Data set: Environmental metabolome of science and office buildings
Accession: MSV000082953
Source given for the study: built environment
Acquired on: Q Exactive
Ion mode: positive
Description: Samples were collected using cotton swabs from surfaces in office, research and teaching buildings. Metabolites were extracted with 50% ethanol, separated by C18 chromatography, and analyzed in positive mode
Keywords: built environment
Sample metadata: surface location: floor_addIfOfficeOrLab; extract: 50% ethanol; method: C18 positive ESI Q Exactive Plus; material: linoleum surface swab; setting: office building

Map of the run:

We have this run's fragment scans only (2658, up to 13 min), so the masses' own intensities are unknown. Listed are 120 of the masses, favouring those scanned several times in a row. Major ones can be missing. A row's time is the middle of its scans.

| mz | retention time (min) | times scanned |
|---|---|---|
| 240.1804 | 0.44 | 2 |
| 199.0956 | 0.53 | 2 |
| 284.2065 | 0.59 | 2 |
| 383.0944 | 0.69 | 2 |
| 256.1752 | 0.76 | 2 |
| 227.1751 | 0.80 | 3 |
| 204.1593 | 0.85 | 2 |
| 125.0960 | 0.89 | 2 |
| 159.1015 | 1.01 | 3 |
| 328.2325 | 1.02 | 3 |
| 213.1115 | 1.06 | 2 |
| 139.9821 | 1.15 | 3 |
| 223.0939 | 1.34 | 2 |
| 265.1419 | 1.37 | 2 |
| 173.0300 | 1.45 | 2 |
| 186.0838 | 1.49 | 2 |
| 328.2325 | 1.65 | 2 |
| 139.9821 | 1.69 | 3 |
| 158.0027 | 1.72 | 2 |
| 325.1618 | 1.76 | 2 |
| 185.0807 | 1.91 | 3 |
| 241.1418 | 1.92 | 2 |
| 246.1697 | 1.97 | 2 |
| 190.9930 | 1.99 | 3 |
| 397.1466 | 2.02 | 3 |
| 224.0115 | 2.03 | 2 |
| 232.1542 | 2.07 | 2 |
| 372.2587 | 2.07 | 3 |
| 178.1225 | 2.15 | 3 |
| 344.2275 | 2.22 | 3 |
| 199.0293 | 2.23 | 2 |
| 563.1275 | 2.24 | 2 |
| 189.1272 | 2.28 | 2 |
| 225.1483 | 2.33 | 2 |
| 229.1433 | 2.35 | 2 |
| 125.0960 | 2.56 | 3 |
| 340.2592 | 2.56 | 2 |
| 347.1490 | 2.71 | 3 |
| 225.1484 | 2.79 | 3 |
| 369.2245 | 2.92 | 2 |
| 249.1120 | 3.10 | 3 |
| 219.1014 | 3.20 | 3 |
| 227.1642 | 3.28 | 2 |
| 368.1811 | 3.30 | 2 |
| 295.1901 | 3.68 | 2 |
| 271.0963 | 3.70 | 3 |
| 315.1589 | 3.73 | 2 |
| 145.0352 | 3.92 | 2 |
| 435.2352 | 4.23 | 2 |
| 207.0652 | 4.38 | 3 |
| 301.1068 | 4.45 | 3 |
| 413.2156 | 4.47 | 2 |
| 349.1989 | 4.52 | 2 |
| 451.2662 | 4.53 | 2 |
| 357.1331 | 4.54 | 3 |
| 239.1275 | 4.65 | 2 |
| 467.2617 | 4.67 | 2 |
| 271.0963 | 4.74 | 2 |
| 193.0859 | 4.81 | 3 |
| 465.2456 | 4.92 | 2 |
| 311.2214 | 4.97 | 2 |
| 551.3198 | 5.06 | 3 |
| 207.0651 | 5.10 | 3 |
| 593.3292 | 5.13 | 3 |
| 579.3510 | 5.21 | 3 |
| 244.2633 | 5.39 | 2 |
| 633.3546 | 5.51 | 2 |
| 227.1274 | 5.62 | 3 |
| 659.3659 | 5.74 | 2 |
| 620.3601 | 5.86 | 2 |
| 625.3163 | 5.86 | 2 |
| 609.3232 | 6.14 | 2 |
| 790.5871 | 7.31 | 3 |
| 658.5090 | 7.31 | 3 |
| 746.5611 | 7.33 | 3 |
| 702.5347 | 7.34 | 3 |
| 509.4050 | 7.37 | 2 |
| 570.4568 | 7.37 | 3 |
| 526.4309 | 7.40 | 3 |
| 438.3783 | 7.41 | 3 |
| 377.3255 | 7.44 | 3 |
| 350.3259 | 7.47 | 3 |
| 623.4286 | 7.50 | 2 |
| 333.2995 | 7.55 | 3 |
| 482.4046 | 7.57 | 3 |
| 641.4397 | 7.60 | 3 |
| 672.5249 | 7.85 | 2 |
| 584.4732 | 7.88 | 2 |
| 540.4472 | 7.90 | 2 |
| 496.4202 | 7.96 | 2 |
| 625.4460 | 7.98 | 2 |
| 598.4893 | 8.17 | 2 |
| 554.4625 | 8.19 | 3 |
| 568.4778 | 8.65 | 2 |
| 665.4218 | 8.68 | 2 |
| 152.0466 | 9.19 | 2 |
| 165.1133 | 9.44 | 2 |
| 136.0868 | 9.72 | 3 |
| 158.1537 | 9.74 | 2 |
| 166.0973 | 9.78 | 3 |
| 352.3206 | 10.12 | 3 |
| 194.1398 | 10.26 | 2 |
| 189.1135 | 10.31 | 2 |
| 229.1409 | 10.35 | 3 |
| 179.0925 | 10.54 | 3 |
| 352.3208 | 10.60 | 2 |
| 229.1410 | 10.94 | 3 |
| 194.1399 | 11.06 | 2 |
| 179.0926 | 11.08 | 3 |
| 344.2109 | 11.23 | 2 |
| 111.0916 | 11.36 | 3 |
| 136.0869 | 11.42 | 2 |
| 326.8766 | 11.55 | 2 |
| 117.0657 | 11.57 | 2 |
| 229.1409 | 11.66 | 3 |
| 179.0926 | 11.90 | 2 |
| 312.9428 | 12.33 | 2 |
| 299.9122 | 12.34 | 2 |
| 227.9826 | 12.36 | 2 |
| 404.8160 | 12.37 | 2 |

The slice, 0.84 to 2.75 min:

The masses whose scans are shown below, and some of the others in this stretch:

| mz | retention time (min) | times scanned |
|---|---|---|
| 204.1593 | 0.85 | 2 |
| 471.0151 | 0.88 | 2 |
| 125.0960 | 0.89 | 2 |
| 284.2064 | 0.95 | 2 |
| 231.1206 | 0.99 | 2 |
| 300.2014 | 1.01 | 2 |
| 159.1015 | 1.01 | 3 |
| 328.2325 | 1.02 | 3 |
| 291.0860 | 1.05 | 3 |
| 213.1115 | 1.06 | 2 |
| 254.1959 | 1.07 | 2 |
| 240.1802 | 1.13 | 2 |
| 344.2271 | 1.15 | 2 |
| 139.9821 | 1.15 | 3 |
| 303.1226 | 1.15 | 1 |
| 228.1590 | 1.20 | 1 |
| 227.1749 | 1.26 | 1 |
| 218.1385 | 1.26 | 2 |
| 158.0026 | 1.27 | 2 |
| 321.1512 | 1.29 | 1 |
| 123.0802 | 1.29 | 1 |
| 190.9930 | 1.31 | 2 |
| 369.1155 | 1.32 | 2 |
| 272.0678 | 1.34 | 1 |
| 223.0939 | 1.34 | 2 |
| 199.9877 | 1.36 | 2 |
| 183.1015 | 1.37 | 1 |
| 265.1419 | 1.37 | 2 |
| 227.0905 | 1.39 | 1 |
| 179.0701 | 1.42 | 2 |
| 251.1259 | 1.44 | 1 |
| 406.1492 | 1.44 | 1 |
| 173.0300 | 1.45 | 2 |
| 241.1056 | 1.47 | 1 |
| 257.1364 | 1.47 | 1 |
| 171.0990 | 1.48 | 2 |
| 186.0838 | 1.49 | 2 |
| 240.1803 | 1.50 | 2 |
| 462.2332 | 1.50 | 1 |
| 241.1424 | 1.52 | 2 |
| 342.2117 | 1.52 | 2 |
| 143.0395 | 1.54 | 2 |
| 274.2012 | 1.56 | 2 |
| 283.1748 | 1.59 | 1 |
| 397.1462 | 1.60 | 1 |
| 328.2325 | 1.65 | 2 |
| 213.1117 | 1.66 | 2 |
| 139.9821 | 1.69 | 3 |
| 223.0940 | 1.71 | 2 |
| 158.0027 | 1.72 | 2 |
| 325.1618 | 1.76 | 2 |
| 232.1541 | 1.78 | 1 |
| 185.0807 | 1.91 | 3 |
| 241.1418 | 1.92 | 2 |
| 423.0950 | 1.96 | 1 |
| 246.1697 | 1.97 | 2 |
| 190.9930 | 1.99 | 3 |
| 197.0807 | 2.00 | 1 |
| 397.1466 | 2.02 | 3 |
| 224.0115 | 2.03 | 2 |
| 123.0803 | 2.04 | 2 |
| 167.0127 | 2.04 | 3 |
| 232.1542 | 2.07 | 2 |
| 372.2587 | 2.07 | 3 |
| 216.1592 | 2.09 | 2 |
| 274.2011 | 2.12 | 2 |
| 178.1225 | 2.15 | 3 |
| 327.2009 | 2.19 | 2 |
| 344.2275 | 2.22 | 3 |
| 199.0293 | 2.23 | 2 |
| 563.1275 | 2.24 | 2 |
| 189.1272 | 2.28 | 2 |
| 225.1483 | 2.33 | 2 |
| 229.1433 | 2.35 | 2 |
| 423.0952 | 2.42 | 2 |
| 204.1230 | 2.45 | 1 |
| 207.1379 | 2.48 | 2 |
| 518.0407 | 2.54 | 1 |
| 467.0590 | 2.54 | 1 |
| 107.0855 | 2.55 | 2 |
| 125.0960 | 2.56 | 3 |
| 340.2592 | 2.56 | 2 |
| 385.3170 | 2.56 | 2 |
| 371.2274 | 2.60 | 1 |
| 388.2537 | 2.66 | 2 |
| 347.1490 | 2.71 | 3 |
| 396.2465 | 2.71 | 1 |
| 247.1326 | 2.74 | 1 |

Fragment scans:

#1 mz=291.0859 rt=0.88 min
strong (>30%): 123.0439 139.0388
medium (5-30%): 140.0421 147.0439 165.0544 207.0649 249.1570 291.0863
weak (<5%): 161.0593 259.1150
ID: Level 2: epicatechin | C15H14O6 | [M+H]+ | Oc1cc(O)c2c(c1)OC(c1ccc(O)c(O)c1)C(O)C2 The spectrum does not separate it from 3`,4,4`,5,7-Pentahydroxyflavan (Oc1cc(O)c2c(c1)OC(c1ccc(O)c(O)c1)CC2O).

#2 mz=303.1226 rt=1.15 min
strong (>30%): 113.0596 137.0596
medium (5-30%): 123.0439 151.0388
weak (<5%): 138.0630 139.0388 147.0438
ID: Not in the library, but it fragments like 5-[6-(3-hydroxy-4-methoxyphenyl)-1,3,3a,4,6,6a-hexahydrofuro[3,4-c]furan-3-yl]-2-methoxyphenol (COc1ccc(C2OCC3C(c4ccc(OC)c(O)c4)OCC23)cc1O) offset by -56.0262 = -C3H4O. Ion C17H19O5+, neutral C17H18O5. The formula is firmer than the structure.

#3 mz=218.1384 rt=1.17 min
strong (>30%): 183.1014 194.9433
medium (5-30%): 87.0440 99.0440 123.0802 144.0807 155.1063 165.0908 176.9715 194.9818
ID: Ion C10H20NO4+, likely [M+NH4]+ of C10H16O4; structure open. Estimated probability 0.99.

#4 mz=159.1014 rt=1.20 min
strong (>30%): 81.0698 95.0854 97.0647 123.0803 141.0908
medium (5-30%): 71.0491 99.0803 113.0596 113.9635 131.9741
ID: Ion C8H15O3+, likely [M+H]+ of C8H14O3; structure open. Estimated probability 0.98.

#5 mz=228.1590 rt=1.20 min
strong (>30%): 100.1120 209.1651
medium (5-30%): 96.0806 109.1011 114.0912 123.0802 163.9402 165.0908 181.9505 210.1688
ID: The ion is C12H22NO3+. Estimated probability 0.99.

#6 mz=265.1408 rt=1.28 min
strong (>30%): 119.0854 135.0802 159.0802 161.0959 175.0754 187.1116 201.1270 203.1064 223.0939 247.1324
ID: Losses from the precursor: C3H6 to 223.0939.

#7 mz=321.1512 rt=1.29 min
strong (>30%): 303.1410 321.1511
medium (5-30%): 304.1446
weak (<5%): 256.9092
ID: Losses from the precursor: H2O to 303.1410. Candidate ion formulas, none certain: C18H25O3S+, score 0.69. Top candidate: [M+H]+ of C18H24O3S.

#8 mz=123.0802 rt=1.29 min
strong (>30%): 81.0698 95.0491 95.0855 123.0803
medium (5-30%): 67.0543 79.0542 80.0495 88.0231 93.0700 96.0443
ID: Losses from the precursor: CO to 95.0855, C2H4 to 95.0491, C2H2O to 81.0698. Ion C8H11O+, likely [M+H]+ of C8H10O; structure open. Estimated probability 0.85.

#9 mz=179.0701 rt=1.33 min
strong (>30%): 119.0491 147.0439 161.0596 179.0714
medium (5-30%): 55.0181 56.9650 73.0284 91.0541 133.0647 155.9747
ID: Losses from the precursor: H2O to 161.0596, CH4O to 147.0439, CH2O2 to 133.0647, C2H4O2 to 119.0491. Likely Coniferyl aldehyde, COc1cc(C=CC=O)ccc1O or a close isomer (C10H10O3, [M+H]+). Estimated probability 0.73. Likely class: Phenols.
Ranked candidates for C10H10O3 [M+H]+:
Coniferyl aldehyde, COc1cc(C=CC=O)ccc1O (0.23)
3-(3-hydroxy-4-methoxyphenyl)prop-2-enal, COc1ccc(C=CC=O)cc1O (0.07)
3-(2-hydroxy-3-methoxyphenyl)prop-2-enal, COc1cccc(C=CC=O)c1O (0.04)
none of these (0.66)

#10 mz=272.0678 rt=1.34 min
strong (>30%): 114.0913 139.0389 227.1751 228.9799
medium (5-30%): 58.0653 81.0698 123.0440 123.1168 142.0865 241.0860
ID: Ion formula probably C16H11NNaO2+. Another ion of the same compound would help confirm this. Much of the strong signal is not assigned to this ion.

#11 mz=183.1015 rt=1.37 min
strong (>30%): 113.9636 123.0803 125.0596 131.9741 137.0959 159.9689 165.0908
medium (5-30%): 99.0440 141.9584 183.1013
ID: Losses from the precursor: H2O to 165.0908, CH2O2 to 137.0959, C2H4O2 to 123.0803. Ion C10H15O3+, likely [M+H]+ of C10H14O3; structure open. Estimated probability 0.79.

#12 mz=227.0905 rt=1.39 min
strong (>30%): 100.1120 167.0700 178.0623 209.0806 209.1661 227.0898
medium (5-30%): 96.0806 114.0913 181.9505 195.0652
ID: Losses from the precursor: H2O to 209.0806, CH4O to 195.0652, C2H4O2 to 167.0700. Ion C11H15O5+, likely [M+H]+ of C11H14O5; structure open. Estimated probability 0.77.

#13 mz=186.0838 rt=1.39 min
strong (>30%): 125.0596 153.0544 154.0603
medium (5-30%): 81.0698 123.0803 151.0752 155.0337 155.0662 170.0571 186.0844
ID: Likely 3,4,5-Trimethoxyphenol, COc1cc(O)cc(OC)c1OC or a close isomer (C9H12O4, [M+H]+). Estimated probability 0.73. Likely class: Phenols. What was isolated is the M+1 isotope of that ion.

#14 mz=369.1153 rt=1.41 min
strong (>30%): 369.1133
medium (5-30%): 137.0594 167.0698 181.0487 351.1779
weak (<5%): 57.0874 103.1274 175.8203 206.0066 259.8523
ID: Ion formula probably C15H22NaO9+.

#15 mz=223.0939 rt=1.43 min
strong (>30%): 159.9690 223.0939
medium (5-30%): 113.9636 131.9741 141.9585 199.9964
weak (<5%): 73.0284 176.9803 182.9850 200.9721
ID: Ion formula probably C10H16NaO4+. Another ion of the same compound would help confirm this.

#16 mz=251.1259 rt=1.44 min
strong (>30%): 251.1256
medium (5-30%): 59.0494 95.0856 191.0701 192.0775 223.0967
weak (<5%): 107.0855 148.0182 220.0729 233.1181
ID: Ion C12H20NaO4+, likely [M+Na]+ of C12H20O4; structure open. A better scan would help confirm this. Estimated probability 0.74.

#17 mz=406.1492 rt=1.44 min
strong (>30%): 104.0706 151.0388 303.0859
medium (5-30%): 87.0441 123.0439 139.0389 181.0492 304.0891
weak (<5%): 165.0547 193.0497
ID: The ion is C20H24NO8+. Estimated probability 0.99. Likely class: Flavonoids.

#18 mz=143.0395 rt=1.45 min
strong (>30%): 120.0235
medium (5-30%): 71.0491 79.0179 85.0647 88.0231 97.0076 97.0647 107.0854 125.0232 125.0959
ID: Small ions: 97.0647 C6H9O+, 71.0491 C4H7O+.

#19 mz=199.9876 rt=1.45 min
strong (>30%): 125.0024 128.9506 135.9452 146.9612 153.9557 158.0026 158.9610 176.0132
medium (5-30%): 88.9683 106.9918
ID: Probably not a sample metabolite as such: iron adduct ion, FeC5H8N2O3+. Estimated probability 0.95.

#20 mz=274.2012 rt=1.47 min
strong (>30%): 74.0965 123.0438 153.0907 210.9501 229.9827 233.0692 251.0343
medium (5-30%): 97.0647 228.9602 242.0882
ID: Ion formula probably C14H28NO4+.

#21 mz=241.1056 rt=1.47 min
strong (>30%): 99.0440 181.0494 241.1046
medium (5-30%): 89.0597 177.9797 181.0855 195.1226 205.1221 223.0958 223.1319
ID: Losses from the precursor: H2O to 223.0958, C2H4O2 to 181.0855. Ion formula probably C10H18NaO5+. Estimated probability 0.57.

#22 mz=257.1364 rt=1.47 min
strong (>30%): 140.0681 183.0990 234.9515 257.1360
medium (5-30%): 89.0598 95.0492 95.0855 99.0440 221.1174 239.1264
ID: Losses from the precursor: H2O to 239.1264. Small ions: 99.0440 C5H7O2+, 95.0855 C7H11+, 89.0598 C4H9O2+. Commonly read as 89.0598 (polyethylene glycol unit), though other structures fit.

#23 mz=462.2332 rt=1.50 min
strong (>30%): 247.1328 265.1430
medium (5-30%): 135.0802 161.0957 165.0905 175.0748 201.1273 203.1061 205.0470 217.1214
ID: Ion C21H36NO10+, likely [M+NH4]+ of C21H32O10; structure open. Estimated probability 0.97. Likely class: Prenol lipids.
Ranked candidates for C21H32O10 [M+NH4]+:
dihydrophaseic acid 4-O-glucoside, CC(C=CC1(O)C2(C)COC1(C)CC(OC1OC(CO)C(O)C(O)C1O)C2)=CC(=O)O (0.27)
CC1C2(OC3OC(CO)C(O)C(O)C3O)CC34CC(=O)OC3(CC(O)C4C)C1(C)CO2 (0.05)
none of these (0.68)

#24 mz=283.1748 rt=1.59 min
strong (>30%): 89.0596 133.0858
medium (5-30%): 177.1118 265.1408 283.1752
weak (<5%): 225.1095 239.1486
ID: [M+H]+, C12H26O7, OCCOCCOCCOCCOCCOCCO, Hexaethylene glycol [level 2]. (Organic oxygen compounds > Organooxygen compounds)

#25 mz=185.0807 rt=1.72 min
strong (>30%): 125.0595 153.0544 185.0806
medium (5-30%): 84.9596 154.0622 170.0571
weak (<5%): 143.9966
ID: Neutral formula C9H12O4 ([M+H]+); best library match 3,4,5-Trimethoxyphenol, SMILES COc1cc(O)cc(OC)c1OC. Compound class: Benzenoids / Phenols.

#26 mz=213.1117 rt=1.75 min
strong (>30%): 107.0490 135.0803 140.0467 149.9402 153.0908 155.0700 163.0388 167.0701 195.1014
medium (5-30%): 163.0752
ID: Ion C11H17O4+, likely [M+H]+ of C11H16O4; structure open. Estimated probability 0.97.

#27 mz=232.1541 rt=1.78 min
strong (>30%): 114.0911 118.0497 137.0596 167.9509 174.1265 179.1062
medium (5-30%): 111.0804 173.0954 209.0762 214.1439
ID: The ion is C11H22NO4+. Estimated probability 0.99.

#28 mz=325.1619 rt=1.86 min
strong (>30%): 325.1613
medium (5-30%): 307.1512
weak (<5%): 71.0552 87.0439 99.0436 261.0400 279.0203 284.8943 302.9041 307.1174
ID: Ion C15H26NaO6+, likely [M+Na]+ of C15H26O6; structure open. Estimated probability 0.93.

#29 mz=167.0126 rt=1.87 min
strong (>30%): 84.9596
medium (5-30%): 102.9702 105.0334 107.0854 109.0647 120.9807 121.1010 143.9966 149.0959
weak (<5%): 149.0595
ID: Reads as inorganic or metal-containing ion. Estimated probability 0.80.

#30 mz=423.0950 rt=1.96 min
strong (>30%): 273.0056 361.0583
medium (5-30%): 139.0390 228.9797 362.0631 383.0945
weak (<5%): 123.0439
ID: [M+H]+ of C16H22O11S, probably O=C(OCCOCCO)c1cc(C(=O)OCCOCCO)cc(S(=O)(=O)O)c1. Estimated probability 0.74. Likely class: Benzene and substituted derivatives.
Ranked candidates for C16H22O11S [M+H]+:
O=C(OCCOCCO)c1cc(C(=O)OCCOCCO)cc(S(=O)(=O)O)c1 (0.74)
none of these (0.26)

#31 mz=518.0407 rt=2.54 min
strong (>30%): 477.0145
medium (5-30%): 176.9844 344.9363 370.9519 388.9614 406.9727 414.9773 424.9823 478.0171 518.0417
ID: Reads as inorganic or metal-containing ion. Estimated probability 0.80.

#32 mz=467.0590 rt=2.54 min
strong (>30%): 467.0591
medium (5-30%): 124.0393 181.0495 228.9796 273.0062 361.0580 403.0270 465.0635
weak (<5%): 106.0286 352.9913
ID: Small ions: 124.0393 C6H6NO2+.

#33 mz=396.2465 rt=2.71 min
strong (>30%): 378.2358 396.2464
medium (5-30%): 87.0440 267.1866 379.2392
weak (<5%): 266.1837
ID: Losses from the precursor: H2O to 378.2358. Ion formula probably C18H35N3NaO5+. Estimated probability 0.64.

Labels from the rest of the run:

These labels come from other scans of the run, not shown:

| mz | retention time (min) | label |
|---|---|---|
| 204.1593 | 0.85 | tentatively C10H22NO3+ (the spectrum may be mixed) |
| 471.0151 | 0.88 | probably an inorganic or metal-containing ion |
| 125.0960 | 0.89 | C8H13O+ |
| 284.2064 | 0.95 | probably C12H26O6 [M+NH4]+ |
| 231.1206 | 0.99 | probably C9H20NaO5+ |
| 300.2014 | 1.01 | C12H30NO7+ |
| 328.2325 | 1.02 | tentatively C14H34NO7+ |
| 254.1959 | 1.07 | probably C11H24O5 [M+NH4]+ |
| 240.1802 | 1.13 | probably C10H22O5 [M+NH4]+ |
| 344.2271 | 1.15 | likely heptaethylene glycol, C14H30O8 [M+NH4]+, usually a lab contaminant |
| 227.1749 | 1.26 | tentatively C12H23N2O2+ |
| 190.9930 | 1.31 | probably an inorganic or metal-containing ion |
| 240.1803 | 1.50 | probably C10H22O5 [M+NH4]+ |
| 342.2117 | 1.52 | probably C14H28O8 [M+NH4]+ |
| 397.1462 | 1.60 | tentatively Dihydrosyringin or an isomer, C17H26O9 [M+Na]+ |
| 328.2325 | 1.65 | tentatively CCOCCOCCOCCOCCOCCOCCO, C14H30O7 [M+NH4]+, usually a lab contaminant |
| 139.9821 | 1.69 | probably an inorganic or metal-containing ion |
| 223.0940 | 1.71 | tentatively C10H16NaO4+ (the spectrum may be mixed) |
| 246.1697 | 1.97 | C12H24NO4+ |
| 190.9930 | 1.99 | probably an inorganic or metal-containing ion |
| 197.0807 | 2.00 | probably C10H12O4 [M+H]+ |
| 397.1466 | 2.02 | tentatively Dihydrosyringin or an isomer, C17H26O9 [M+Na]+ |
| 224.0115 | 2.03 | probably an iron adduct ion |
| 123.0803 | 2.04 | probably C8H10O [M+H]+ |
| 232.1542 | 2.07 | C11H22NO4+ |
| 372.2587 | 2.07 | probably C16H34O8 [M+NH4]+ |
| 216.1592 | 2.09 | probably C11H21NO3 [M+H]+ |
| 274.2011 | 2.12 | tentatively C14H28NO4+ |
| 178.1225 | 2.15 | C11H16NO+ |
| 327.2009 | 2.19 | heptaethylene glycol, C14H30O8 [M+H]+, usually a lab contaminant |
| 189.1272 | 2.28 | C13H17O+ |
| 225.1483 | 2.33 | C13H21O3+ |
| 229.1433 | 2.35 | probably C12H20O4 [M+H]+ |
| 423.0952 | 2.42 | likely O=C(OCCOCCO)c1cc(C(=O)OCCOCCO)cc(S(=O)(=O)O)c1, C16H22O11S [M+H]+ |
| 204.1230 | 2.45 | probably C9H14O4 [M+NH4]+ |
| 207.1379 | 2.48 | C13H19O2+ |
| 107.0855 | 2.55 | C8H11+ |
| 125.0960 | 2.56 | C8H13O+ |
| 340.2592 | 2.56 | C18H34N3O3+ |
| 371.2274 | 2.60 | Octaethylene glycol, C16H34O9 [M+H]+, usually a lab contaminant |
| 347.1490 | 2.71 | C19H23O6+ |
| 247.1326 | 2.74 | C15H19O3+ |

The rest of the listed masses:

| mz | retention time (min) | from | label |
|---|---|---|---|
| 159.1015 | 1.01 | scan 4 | probably C8H14O3 [M+H]+ |
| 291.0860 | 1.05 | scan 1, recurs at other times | putatively epicatechin or an isomer, C15H14O6 [M+H]+ (perhaps background, or a peak's tail) |
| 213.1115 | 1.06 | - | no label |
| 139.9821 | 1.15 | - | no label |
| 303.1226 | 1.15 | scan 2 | C17H19O5+ |
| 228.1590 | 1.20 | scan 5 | C12H22NO3+ |
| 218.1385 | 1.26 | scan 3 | probably C10H16O4 [M+NH4]+ |
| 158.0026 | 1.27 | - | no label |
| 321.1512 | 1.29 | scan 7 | no label |
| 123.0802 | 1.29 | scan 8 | probably C8H10O [M+H]+ |
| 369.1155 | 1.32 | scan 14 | tentatively C15H22NaO9+ |
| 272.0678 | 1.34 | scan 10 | tentatively C16H11NNaO2+ (the spectrum may be mixed) |
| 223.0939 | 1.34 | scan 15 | tentatively C10H16NaO4+ |
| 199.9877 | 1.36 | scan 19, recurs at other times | probably an iron adduct ion (perhaps background, or a peak's tail) |
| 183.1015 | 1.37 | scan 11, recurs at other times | probably C10H14O3 [M+H]+ (perhaps background, or a peak's tail) |
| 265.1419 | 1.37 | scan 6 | no label |
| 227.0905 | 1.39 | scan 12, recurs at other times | probably C11H14O5 [M+H]+ (perhaps background, or a peak's tail) |
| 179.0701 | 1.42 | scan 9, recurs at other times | likely Coniferyl aldehyde or an isomer, C10H10O3 [M+H]+ (perhaps background, or a peak's tail) |
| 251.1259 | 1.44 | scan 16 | probably C12H20O4 [M+Na]+ |
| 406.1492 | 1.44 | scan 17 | C20H24NO8+ |
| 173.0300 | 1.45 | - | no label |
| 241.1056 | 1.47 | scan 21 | tentatively C10H18NaO5+ |
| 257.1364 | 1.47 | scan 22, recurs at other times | no label (perhaps background, or a peak's tail) |
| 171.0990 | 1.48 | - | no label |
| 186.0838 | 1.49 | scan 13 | perhaps an isotope peak of C9H13O4+ |
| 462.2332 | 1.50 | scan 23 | probably C21H32O10 [M+NH4]+ |
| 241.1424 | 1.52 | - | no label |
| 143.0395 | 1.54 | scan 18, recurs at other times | no label (perhaps background, or a peak's tail) |
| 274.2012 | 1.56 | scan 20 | tentatively C14H28NO4+ |
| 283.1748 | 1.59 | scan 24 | putatively Hexaethylene glycol, C12H26O7 [M+H]+, usually a lab contaminant |
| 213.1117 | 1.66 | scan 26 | probably C11H16O4 [M+H]+ |
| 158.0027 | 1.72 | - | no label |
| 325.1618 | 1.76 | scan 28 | probably C15H26O6 [M+Na]+ |
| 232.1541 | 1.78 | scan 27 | C11H22NO4+ |
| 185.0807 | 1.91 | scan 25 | putatively 3,4,5-Trimethoxyphenol, C9H12O4 [M+H]+ |
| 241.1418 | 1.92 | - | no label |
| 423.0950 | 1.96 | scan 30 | likely O=C(OCCOCCO)c1cc(C(=O)OCCOCCO)cc(S(=O)(=O)O)c1, C16H22O11S [M+H]+ |
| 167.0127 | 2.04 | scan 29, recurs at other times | probably an inorganic or metal-containing ion (perhaps background, or a peak's tail) |
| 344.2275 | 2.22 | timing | probably [M+NH4]+ of the molecule that gives 327.2009 (heptaethylene glycol), usually a lab contaminant |
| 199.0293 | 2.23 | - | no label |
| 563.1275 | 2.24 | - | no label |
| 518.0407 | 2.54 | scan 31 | probably an inorganic or metal-containing ion |
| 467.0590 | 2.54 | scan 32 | no label |
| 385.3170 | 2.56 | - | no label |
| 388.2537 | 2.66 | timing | probably [M+NH4]+ of the molecule that gives 371.2274 (Octaethylene glycol), usually a lab contaminant |
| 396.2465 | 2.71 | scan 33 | tentatively C18H35N3NaO5+ |

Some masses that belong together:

- At 2.19 min, 2 masses probably come from one molecule, heptaethylene glycol (C14H30O8), usually a lab contaminant: 327.2009 [M+H]+ and 344.2275 [M+NH4]+.
- At 2.60 min, 2 masses probably come from one molecule, Octaethylene glycol (C16H34O9), usually a lab contaminant: 371.2274 [M+H]+ and 388.2537 [M+NH4]+.